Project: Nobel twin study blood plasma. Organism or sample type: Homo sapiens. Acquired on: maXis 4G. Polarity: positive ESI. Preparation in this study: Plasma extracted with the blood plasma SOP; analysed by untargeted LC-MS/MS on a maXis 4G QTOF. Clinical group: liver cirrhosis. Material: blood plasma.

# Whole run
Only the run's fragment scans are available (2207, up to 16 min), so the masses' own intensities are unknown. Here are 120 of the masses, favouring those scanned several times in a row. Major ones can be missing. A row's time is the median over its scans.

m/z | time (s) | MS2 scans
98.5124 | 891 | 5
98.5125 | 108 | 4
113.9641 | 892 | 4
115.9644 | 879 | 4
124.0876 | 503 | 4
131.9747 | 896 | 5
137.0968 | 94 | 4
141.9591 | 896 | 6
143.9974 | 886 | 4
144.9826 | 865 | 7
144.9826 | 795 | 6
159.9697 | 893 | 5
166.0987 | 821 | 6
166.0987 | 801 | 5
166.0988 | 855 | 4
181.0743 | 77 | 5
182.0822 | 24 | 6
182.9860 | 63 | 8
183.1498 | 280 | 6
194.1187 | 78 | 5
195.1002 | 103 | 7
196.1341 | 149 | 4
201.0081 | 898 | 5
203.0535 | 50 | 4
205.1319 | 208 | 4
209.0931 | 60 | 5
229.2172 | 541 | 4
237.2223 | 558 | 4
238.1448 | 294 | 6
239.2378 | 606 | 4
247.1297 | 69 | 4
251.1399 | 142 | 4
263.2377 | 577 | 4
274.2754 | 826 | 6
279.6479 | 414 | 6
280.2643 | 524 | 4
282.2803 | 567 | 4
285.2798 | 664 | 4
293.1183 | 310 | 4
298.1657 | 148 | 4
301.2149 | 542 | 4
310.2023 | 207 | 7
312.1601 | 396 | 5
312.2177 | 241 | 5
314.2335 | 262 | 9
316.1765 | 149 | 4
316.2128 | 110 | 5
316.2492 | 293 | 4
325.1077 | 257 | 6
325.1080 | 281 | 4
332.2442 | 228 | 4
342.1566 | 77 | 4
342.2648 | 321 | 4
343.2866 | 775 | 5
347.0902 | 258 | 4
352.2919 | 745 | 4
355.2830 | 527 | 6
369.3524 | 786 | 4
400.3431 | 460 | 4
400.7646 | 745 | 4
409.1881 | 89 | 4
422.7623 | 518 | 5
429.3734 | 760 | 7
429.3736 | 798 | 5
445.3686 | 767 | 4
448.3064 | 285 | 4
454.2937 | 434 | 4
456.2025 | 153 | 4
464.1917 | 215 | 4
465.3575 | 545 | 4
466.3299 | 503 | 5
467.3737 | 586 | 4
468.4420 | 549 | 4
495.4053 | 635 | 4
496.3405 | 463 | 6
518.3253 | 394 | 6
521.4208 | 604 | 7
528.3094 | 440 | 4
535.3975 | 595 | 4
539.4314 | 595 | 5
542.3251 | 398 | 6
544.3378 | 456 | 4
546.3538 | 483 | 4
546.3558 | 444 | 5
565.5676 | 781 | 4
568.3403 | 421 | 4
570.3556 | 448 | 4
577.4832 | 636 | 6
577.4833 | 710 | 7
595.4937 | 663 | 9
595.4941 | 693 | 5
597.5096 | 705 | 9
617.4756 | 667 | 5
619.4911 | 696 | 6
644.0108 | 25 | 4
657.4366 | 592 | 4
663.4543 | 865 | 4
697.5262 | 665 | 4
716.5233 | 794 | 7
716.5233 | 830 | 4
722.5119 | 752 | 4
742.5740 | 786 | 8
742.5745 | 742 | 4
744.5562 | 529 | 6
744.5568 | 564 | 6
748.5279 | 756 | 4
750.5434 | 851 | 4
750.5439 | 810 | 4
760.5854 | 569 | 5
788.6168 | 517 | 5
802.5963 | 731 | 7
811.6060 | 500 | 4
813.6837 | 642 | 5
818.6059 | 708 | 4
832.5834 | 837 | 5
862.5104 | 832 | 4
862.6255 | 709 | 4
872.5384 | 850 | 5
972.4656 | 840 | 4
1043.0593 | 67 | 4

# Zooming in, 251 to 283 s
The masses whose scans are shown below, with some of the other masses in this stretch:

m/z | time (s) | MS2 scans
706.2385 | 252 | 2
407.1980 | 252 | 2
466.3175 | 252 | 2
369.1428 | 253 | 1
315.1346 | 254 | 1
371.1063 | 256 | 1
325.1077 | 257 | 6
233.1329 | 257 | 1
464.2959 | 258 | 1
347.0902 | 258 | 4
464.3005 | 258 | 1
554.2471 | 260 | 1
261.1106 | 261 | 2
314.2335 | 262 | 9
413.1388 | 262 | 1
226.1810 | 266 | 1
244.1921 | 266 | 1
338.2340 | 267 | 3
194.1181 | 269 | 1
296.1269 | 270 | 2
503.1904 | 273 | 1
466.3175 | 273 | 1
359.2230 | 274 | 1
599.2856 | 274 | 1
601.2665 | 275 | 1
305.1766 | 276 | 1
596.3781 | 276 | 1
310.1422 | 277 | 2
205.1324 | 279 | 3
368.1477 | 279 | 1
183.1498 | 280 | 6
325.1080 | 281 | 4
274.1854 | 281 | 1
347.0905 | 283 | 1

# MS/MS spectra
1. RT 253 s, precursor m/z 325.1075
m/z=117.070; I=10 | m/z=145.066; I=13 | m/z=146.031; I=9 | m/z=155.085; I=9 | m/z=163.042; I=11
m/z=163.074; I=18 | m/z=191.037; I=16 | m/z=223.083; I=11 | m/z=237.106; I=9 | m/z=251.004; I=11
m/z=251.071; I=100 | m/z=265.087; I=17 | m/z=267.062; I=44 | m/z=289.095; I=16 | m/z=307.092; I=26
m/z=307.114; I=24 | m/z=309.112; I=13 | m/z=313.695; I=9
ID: C19H17O5+; most likely C19H16O5 as [M+H]+. No structure assigned.

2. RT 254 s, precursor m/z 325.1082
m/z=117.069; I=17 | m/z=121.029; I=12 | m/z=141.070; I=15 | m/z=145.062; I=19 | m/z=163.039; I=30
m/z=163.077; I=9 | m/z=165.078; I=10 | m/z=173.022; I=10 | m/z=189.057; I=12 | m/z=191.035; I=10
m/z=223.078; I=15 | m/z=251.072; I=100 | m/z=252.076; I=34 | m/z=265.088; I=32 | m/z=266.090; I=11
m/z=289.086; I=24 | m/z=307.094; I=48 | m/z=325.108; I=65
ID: [M+H]+ of C19H16O5; best candidate, uncertain: R-10-Hydroxywarfarin, CC(=O)C(O)C(c1ccccc1)c1c(O)c2ccccc2oc1=O. (p = 0.67). Class: Coumarins and derivatives.
Possible structures for C19H16O5 [M+H]+ (probability):
- R-10-Hydroxywarfarin, CC(=O)C(O)C(c1ccccc1)c1c(O)c2ccccc2oc1=O 67%
- O=c1oc2ccccc2c2c1C(c1ccccc1)CC(O)(CO)O2 6%
- not listed 27%
Peaks:
- 117.069: C9H9+
- 121.029: C7H5O2+
- 141.070: C11H9+
- 163.039: C9H7O3+
- 163.077: C10H11O2+
- 189.057: C11H9O3+
- 191.035: C10H7O4+
- 251.072: C16H11O3+
- 265.088: C17H13O3+
- 289.086: C19H13O3+
- 325.108: C19H17O5+ precursor

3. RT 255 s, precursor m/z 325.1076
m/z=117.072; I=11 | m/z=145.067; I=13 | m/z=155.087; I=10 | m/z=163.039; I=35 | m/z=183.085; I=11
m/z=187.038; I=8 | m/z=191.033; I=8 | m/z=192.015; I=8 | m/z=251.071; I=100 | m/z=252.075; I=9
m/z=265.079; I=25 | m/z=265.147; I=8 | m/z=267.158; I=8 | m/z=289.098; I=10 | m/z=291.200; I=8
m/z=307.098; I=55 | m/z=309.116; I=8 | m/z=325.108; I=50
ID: C19H17O5+; most likely C19H16O5 as [M+H]+. No structure assigned. (p = 0.82).
Possible structures for C19H16O5 [M+H]+ (probability):
- R-10-Hydroxywarfarin, CC(=O)C(O)C(c1ccccc1)c1c(O)c2ccccc2oc1=O 46%
- COC(=O)CC(c1ccccc1)c1oc2ccccc2c(=O)c1O 3%
- 4-hydroxy-3-(4-hydroxy-3-oxo-1-phenylbutyl)chromen-2-one, O=C(CO)CC(c1ccccc1)c1c(O)c2ccccc2oc1=O (in silico) 3%
- not listed 48%
Peaks:
- 155.087: C12H11+
- 163.039: C9H7O3+
- 191.033: C10H7O4+
- 251.071: C16H11O3+
- 307.098: C19H15O4+
- 325.108: C19H17O5+ precursor

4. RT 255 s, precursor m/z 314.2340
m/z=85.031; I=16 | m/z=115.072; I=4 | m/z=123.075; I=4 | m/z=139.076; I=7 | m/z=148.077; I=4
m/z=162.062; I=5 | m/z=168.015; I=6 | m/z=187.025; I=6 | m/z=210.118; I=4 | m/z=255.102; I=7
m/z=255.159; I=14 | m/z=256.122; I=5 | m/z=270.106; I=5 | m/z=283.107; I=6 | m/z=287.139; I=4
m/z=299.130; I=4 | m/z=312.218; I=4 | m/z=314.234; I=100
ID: Tentative composition C17H32NO4+. This scan alone may not settle the call.

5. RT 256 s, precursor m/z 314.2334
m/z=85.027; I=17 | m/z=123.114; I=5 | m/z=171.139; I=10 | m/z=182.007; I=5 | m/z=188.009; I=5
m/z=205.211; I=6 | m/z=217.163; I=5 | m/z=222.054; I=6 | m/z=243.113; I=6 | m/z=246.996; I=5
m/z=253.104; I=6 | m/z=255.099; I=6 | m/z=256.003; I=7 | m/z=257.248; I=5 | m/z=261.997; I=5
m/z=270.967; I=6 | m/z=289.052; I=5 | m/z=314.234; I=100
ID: Tentative composition C17H32NO4+.

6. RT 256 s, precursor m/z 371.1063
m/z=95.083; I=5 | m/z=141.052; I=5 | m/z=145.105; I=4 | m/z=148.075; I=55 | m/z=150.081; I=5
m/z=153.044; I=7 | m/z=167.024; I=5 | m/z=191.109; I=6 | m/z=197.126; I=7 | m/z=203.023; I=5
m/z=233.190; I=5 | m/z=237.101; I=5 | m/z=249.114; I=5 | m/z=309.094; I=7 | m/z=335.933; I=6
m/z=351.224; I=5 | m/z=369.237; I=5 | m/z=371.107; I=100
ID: Tentative composition C19H19N2O4S+. This scan alone may not settle the call. (p = 0.77).
Peaks:
- 148.075: C9H10NO+
- 371.107: C19H19N2O4S+ precursor

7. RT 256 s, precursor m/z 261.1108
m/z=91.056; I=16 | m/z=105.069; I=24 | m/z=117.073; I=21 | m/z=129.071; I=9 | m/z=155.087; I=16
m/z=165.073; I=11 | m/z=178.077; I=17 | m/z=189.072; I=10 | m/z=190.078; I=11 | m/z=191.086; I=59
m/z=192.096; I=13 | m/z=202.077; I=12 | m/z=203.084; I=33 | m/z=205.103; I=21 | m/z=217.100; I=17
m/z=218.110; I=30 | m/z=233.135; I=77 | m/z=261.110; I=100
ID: By mass alone: 91.056 C7H7+. Commonly read as 91.056 (benzyl or tropylium), though other structures fit.

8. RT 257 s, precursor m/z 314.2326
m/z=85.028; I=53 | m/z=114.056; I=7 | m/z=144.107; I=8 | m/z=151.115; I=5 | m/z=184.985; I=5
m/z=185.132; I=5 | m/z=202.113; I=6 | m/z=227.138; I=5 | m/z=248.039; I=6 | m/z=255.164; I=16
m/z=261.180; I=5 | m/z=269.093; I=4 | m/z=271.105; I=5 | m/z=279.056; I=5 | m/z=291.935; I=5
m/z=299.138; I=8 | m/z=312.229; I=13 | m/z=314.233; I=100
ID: Tentative composition C17H32NO4+. (p = 0.88). Class: Fatty Acyls.
Peaks:
- 85.028: C4H5O2+
- 114.056: C5H8NO2+
- 185.132: C14H17+
- 314.233: C17H32NO4+ precursor

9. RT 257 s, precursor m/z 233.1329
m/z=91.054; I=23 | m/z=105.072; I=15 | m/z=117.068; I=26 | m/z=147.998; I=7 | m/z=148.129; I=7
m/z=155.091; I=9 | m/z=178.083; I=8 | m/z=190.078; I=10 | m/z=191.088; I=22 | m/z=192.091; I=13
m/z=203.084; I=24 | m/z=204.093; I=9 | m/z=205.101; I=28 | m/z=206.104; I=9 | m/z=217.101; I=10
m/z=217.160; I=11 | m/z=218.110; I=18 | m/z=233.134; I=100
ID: Tentative composition C18H17+. This spectrum alone may not be enough to confirm it.

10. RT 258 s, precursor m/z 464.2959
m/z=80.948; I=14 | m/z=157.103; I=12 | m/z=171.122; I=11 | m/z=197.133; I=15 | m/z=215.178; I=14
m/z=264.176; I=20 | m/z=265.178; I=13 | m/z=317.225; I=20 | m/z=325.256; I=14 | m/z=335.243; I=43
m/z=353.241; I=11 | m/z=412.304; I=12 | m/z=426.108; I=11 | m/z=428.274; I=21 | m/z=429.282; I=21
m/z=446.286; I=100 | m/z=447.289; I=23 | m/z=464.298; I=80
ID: Mass differences fit H2O to 446.286, 2 H2O to 428.274. Ranked ion formulas (unconfirmed): C25H42N3O3S+ 0.46.

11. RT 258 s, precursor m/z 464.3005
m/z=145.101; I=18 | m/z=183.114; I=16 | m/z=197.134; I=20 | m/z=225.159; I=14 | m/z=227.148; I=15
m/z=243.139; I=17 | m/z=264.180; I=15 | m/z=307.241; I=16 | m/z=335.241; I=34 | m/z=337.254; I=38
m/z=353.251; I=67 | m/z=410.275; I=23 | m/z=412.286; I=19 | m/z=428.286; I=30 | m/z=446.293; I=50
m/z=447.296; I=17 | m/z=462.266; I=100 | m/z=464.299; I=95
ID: Tentative composition C26H42NO6+. (p = 0.78). Class: Steroids and steroid derivatives.
Possible structures for C26H41NO6 [M+H]+ (probability):
- 7-oxo-glycodeoxycholate, CC(CCC(=O)NCC(=O)O)C1CCC2C3C(=O)CC4CC(O)CCC4(C)C3CC(O)C12C 22%
- not listed 78%
Peaks:
- 145.101: C11H13+
- 197.134: C15H17+
- 243.139: C16H19O2+
- 264.180: C12H26NO5+
- 307.241: C23H31+
- 337.254: C24H33O+
- 353.251: C24H33O2+
- 446.293: C26H40NO5+
- 464.299: C26H42NO6+ precursor

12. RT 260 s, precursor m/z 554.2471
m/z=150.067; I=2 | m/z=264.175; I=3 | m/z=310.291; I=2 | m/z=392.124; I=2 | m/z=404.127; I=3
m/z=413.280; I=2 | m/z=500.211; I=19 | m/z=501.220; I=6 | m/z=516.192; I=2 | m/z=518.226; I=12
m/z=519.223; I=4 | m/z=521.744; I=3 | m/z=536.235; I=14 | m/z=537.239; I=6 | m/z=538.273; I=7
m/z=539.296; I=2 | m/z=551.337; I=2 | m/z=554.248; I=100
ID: Mass differences fit H2O to 536.235, 2 H2O to 518.226.

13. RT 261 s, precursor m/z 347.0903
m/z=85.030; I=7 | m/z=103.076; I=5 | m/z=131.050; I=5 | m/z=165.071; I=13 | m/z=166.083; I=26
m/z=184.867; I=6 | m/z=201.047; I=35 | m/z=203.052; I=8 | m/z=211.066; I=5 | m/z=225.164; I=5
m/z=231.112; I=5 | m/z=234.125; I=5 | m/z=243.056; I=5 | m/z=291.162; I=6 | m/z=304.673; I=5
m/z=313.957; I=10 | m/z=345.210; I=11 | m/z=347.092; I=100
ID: Elutes with scan 2, and together they fit one molecule, C19H16O5, as [M+H]+ there and [M+Na]+ here. The ion is then C19H16NaO5+.

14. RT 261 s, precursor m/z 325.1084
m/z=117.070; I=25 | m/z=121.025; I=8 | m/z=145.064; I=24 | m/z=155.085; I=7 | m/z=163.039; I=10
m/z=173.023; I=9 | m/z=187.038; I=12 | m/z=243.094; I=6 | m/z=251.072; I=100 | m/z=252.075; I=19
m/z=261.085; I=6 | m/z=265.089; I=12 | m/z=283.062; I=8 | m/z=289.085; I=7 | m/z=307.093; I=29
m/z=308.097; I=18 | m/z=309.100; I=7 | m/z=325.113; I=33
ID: [M+H]+ of C19H16O5; best candidate, uncertain: R-10-Hydroxywarfarin, CC(=O)C(O)C(c1ccccc1)c1c(O)c2ccccc2oc1=O. (p = 0.68).
Possible structures for C19H16O5 [M+H]+ (probability):
- R-10-Hydroxywarfarin, CC(=O)C(O)C(c1ccccc1)c1c(O)c2ccccc2oc1=O 68%
- not listed 32%
Peaks:
- 117.070: C9H9+
- 163.039: C9H7O3+
- 187.038: C11H7O3+
- 251.072: C16H11O3+
- 265.089: C17H13O3+
- 283.062: C16H11O5+
- 289.085: C19H13O3+

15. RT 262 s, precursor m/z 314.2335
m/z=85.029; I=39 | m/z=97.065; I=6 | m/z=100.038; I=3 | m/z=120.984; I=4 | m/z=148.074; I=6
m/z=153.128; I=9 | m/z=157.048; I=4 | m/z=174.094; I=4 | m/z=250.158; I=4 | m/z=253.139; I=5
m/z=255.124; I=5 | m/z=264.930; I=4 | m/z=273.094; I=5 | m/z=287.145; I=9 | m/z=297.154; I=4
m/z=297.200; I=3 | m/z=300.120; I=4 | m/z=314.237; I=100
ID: By mass alone: 85.029 C4H5O2+. Ranked ion formulas (unconfirmed): C17H32NO4+ 0.39.

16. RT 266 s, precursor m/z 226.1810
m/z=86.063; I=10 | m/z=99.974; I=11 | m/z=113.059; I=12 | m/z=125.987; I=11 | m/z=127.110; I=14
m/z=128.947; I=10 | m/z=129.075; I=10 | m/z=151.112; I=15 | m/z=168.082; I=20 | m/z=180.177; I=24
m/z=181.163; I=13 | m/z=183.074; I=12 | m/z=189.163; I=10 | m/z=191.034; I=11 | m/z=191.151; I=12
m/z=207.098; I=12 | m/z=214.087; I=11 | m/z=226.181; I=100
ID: Tentative composition C13H24NO2+. Some main peaks are unassigned, so the spectrum may be mixed.

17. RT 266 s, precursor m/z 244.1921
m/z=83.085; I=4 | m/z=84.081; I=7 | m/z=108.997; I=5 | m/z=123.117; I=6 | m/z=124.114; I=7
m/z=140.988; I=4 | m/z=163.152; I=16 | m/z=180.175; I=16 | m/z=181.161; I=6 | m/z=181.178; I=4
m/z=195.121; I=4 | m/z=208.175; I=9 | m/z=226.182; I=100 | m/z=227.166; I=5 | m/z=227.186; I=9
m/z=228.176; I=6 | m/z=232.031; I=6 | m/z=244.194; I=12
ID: C13H26NO3+; most likely C13H25NO3 as [M+H]+. No structure assigned. (p = 0.98).
Possible structures for C13H25NO3 [M+H]+ (probability):
- N-Undecanoylglycine, CCCCCCCCCCC(=O)NCC(=O)O 45%
- not listed 55%
Peaks:
- 83.085: C6H11+
- 84.081: C5H10N+
- 123.117: C9H15+
- 180.175: C12H22N+
- 181.161: C12H21O+
- 226.182: C13H24NO2+
- 227.166: C13H23O3+
- 244.194: C13H26NO3+ precursor

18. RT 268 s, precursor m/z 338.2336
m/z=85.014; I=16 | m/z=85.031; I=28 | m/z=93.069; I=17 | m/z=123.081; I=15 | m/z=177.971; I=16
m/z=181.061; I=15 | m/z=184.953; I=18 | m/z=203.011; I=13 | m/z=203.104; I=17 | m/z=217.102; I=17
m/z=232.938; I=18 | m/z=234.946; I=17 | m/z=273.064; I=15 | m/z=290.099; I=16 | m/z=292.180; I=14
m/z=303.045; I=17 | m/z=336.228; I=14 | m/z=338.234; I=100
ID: Tentative composition C19H32NO4+. This scan alone may not settle the call. Some main peaks are unassigned, so the spectrum may be mixed.

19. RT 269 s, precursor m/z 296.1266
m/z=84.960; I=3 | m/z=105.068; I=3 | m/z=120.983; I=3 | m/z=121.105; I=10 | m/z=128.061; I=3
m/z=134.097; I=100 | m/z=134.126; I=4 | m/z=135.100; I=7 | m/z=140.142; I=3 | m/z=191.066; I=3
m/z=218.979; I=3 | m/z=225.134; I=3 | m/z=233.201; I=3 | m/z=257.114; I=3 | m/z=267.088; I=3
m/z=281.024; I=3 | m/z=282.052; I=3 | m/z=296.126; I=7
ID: [M+H]+ of C16H16F3NO; best candidate, uncertain: Norfluoxetine, NCCC(Oc1ccc(C(F)(F)F)cc1)c1ccccc1. (p = 0.56). Class: Benzene and substituted derivatives.
Possible structures for C16H16F3NO [M+H]+ (probability):
- Norfluoxetine, NCCC(Oc1ccc(C(F)(F)F)cc1)c1ccccc1 56%
- not listed 44%

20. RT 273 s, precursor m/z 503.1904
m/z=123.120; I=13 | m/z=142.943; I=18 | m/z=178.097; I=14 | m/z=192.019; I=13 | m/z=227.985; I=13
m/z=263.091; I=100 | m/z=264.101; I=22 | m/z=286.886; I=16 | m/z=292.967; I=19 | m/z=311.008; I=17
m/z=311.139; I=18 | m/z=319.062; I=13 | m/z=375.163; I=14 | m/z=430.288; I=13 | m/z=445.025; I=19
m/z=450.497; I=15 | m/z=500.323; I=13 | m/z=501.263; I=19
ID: Tentative composition C24H32NaO10+. Some main peaks are unassigned, so the spectrum may be mixed.

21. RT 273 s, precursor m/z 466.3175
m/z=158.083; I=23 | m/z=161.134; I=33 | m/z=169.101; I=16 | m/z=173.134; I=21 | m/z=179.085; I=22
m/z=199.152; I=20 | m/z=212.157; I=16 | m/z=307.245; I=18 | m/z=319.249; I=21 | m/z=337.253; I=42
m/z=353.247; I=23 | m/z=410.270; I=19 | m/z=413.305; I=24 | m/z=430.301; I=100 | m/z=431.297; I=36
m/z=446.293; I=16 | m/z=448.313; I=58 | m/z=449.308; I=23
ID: Composition C26H44NO6+; not identified further.

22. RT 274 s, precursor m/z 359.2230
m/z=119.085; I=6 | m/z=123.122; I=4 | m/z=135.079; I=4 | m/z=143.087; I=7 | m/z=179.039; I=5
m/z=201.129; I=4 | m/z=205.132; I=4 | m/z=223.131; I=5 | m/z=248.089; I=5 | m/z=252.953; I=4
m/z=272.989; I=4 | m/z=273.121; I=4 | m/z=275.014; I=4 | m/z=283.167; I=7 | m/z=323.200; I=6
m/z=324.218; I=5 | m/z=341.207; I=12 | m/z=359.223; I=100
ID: Tentative composition C22H31O4+.

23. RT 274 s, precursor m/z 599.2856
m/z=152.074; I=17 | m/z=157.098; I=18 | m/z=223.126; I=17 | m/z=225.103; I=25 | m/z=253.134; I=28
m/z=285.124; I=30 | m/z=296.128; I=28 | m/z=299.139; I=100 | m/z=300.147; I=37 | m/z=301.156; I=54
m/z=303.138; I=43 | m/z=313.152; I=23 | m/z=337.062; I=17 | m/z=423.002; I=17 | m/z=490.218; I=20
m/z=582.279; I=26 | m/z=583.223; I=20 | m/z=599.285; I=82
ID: Tentative composition C34H39N4O6+. This scan alone may not settle the call. (p = 0.78).
Possible structures for C34H38N4O6 [M+H]+ (probability):
- CN1CCC23c4c5ccc(O)c4OC2C(=NN=C2CCC4(O)C6Cc7ccc(O)c8c7C4(CCN6C)C2O8)CCC3(O)C1C5 15%
- C=CC1=C(C)C(=O)NC1=Cc1[nH]c(Cc2[nH]c(C=C3NC(=O)C(C)=C3C=C)c(C)c2CCC(=O)OC)c(CCC(=O)O)c1C 4%
- C=CC1=C(C)C(=O)NC1=Cc1[nH]c(C(C)c2[nH]c(C=C3NC(=O)C(C)=C3C=C)c(C)c2CCC(=O)O)c(CCC(=O)O)c1C 3%
- C=CC1=C(C)C(=Cc2[nH]c(Cc3[nH]c(C=C4NC(=O)C(C=C)=C4C)c(C)c3CCC(=O)OC)c(CCC(=O)O)c2C)NC1=O 3%
- not listed 75%
Peaks:
- 157.098: C7H13N2O2+
- 225.103: C14H13N2O+
- 253.134: C16H17N2O+
- 285.124: C16H17N2O3+
- 296.128: C18H18NO3+
- 299.139: C17H19N2O3+
- 300.147: C14H22NO6+
- 301.156: C17H21N2O3+
- 303.138: C21H19O2+
- 313.152: C13H21N4O5+
- 490.218: C31H28N3O3+
- 599.285: C34H39N4O6+ precursor

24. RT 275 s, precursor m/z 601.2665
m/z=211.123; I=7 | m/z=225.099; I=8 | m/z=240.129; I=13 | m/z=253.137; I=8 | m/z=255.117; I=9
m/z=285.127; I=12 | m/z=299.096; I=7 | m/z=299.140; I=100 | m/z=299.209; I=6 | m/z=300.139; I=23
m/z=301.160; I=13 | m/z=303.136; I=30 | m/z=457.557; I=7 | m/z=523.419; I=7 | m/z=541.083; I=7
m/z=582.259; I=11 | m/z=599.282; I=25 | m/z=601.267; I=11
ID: Tentative composition C33H37N4O7+. (p = 0.71). Class: Tetrapyrroles and derivatives.
Peaks:
- 211.123: C14H15N2+
- 255.117: C20H15+
- 285.127: C21H17O+
- 299.140: C17H19N2O3+
- 299.209: C14H27N4O3+
- 300.139: C21H18NO+
- 301.160: C22H21O+
- 303.136: C16H19N2O4+
- 601.267: C33H37N4O7+ precursor

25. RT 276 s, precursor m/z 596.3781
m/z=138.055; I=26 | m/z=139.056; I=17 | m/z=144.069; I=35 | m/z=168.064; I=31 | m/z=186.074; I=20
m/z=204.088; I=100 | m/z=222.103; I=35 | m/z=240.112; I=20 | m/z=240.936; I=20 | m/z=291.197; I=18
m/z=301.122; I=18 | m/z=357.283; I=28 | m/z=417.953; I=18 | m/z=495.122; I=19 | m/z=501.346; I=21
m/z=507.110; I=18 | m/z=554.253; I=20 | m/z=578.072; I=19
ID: Tentative composition C32H54NO9+. (p = 0.58).
Possible structures for C32H53NO9 [M+H]+ (probability):
- CC(=O)NC1C(OC2CCC3(C)C(C2)CC(O)C2C3CCC3(C)C(C(C)CCC(=O)O)CCC23)OC(CO)C(O)C1O 22%
- CC(=O)NC1C(OC2CCC3(C)C(CCC4C3CC(O)C3(C)C(C(C)CCC(=O)O)CCC43)C2)OC(CO)C(O)C1O 8%
- CC(=O)NC1C(OC2CCC3(C)C(C2)C(O)CC2C4CCC(C(C)CCC(=O)O)C4(C)CCC23)OC(CO)C(O)C1O 8%
- CC(=O)NC1C(OC2CC3CC(O)CCC3(C)C3CCC4(C)C(C(C)CCC(=O)O)CCC4C23)OC(CO)C(O)C1O 5%
- CC(=O)NC1C(OC2CC3C4CCC(C(C)CCC(=O)O)C4(C)CCC3C3(C)CCC(O)CC23)OC(CO)C(O)C1O 5%
- not listed 52%
Peaks:
- 138.055: C7H8NO2+
- 204.088: C8H14NO5+
- 291.197: C18H27O3+
- 301.122: C21H17O2+
- 357.283: C24H37O2+
- 501.346: C27H49O8+

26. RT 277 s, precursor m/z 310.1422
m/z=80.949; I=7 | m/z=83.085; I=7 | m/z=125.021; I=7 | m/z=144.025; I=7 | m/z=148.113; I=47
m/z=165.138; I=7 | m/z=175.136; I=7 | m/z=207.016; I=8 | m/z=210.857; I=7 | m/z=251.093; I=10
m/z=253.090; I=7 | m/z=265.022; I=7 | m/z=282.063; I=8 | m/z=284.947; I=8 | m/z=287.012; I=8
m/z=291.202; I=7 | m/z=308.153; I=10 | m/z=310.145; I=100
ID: [M+H]+ of C17H18F3NO; best candidate, uncertain: Fluoxetine, CNCCC(Oc1ccc(C(F)(F)F)cc1)c1ccccc1.

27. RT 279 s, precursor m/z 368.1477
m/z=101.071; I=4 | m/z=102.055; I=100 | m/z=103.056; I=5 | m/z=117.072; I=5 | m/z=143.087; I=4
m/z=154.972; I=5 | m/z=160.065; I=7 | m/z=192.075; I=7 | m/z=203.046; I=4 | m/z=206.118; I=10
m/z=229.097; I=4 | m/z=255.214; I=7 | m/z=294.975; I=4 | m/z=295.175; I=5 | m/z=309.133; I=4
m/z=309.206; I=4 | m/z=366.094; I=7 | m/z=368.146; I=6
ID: [M+H]+ of C19H20F3NO3; best candidate, uncertain: CN(CCC(Oc1ccc(C(F)(F)F)cc1)c1ccccc1)CC(=O)O. (p = 0.67). Class: Benzene and substituted derivatives.
Possible structures for C19H20F3NO3 [M+H]+ (probability):
- CN(CCC(Oc1ccc(C(F)(F)F)cc1)c1ccccc1)CC(=O)O 67%
- not listed 33%
Peaks:
- 102.055: C4H8NO2+
- 117.072: C6H10FO+
- 143.087: C8H12FO+
- 309.133: C17H19F2O3+
- 368.146: C19H21F3NO3+ precursor

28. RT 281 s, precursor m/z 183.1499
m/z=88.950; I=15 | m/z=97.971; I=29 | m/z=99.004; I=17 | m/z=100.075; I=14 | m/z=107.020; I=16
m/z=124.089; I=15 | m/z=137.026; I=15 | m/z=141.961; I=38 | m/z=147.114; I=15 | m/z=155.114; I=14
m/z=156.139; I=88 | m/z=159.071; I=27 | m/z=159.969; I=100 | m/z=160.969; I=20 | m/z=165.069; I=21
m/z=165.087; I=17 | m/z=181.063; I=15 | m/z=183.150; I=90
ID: Composition C10H19N2O+; not identified further. This scan alone may not settle the call. Some main peaks are unassigned, so the spectrum may be mixed.

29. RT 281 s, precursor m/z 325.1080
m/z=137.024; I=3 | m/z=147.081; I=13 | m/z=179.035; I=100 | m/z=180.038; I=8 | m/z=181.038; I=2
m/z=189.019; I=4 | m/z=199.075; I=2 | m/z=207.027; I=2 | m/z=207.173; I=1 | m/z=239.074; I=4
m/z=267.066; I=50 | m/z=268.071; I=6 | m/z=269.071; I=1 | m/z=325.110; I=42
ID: C19H17O5+; most likely C19H16O5 as [M+H]+. No structure assigned. (p = 1.00). Class: Coumarins and derivatives.
Possible structures for C19H16O5 [M+H]+ (probability):
- 6-hydroxywarfarin, CC(=O)CC(c1ccccc1)c1c(O)c2cc(O)ccc2oc1=O 46%
- 7-Hydroxywarfarin, CC(=O)CC(c1ccccc1)c1c(O)c2ccc(O)cc2oc1=O 25%
- R-8-Hydroxywarfarin, CC(=O)CC(c1ccccc1)c1c(O)c2cccc(O)c2oc1=O 17%
- not listed 12%
Peaks:
- 147.081: C10H11O+
- 179.035: C9H7O4+
- 267.066: C16H11O4+
- 325.110: C19H17O5+ precursor

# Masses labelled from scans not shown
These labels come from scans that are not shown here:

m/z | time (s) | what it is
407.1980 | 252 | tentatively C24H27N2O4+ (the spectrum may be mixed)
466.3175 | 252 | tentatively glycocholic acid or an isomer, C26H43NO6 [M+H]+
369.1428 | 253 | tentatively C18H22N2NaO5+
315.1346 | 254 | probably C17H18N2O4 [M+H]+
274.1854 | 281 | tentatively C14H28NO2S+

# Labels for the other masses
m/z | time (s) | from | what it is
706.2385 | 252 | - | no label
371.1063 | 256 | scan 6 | tentatively C19H19N2O4S+
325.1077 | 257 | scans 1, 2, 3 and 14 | tentatively R-10-Hydroxywarfarin, C19H16O5 [M+H]+
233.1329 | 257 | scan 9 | tentatively C18H17+
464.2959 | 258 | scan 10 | no label
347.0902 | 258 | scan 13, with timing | probably [M+Na]+ of the molecule that gives 325.1077 (tentatively R-10-Hydroxywarfarin)
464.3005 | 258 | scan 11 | tentatively C26H42NO6+
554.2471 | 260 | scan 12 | no label
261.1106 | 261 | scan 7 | no label
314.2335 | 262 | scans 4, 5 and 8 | tentatively C17H32NO4+
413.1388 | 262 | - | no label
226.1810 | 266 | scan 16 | tentatively C13H24NO2+ (the spectrum may be mixed)
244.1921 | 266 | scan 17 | probably C13H25NO3 [M+H]+
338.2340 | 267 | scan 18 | tentatively C19H32NO4+ (the spectrum may be mixed)
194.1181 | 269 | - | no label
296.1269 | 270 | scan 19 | tentatively Norfluoxetine, C16H16F3NO [M+H]+
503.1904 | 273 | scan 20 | tentatively C24H32NaO10+ (the spectrum may be mixed)
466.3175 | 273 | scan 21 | probably C26H44NO6+
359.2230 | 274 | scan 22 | tentatively C22H31O4+
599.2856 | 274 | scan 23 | tentatively C34H39N4O6+
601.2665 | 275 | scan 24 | tentatively C33H37N4O7+
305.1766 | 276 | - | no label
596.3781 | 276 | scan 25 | tentatively C32H54NO9+
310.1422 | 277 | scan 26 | tentatively Fluoxetine, C17H18F3NO [M+H]+
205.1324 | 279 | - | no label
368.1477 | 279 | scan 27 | tentatively CN(CCC(Oc1ccc(C(F)(F)F)cc1)c1ccccc1)CC(=O)O, C19H20F3NO3 [M+H]+
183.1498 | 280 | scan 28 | probably C10H19N2O+ (the spectrum may be mixed)
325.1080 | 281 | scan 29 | probably C19H16O5 [M+H]+
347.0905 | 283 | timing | probably [M+Na]+ of the molecule that gives 325.1080 (C19H16O5)

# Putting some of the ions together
- At 257 s, 2 masses probably come from one molecule, tentatively R-10-Hydroxywarfarin (C19H16O5): 325.1077 [M+H]+ and 347.0902 [M+Na]+.
- At 281 s, 2 masses probably come from one molecule, C19H16O5: 325.1080 [M+H]+ and 347.0905 [M+Na]+.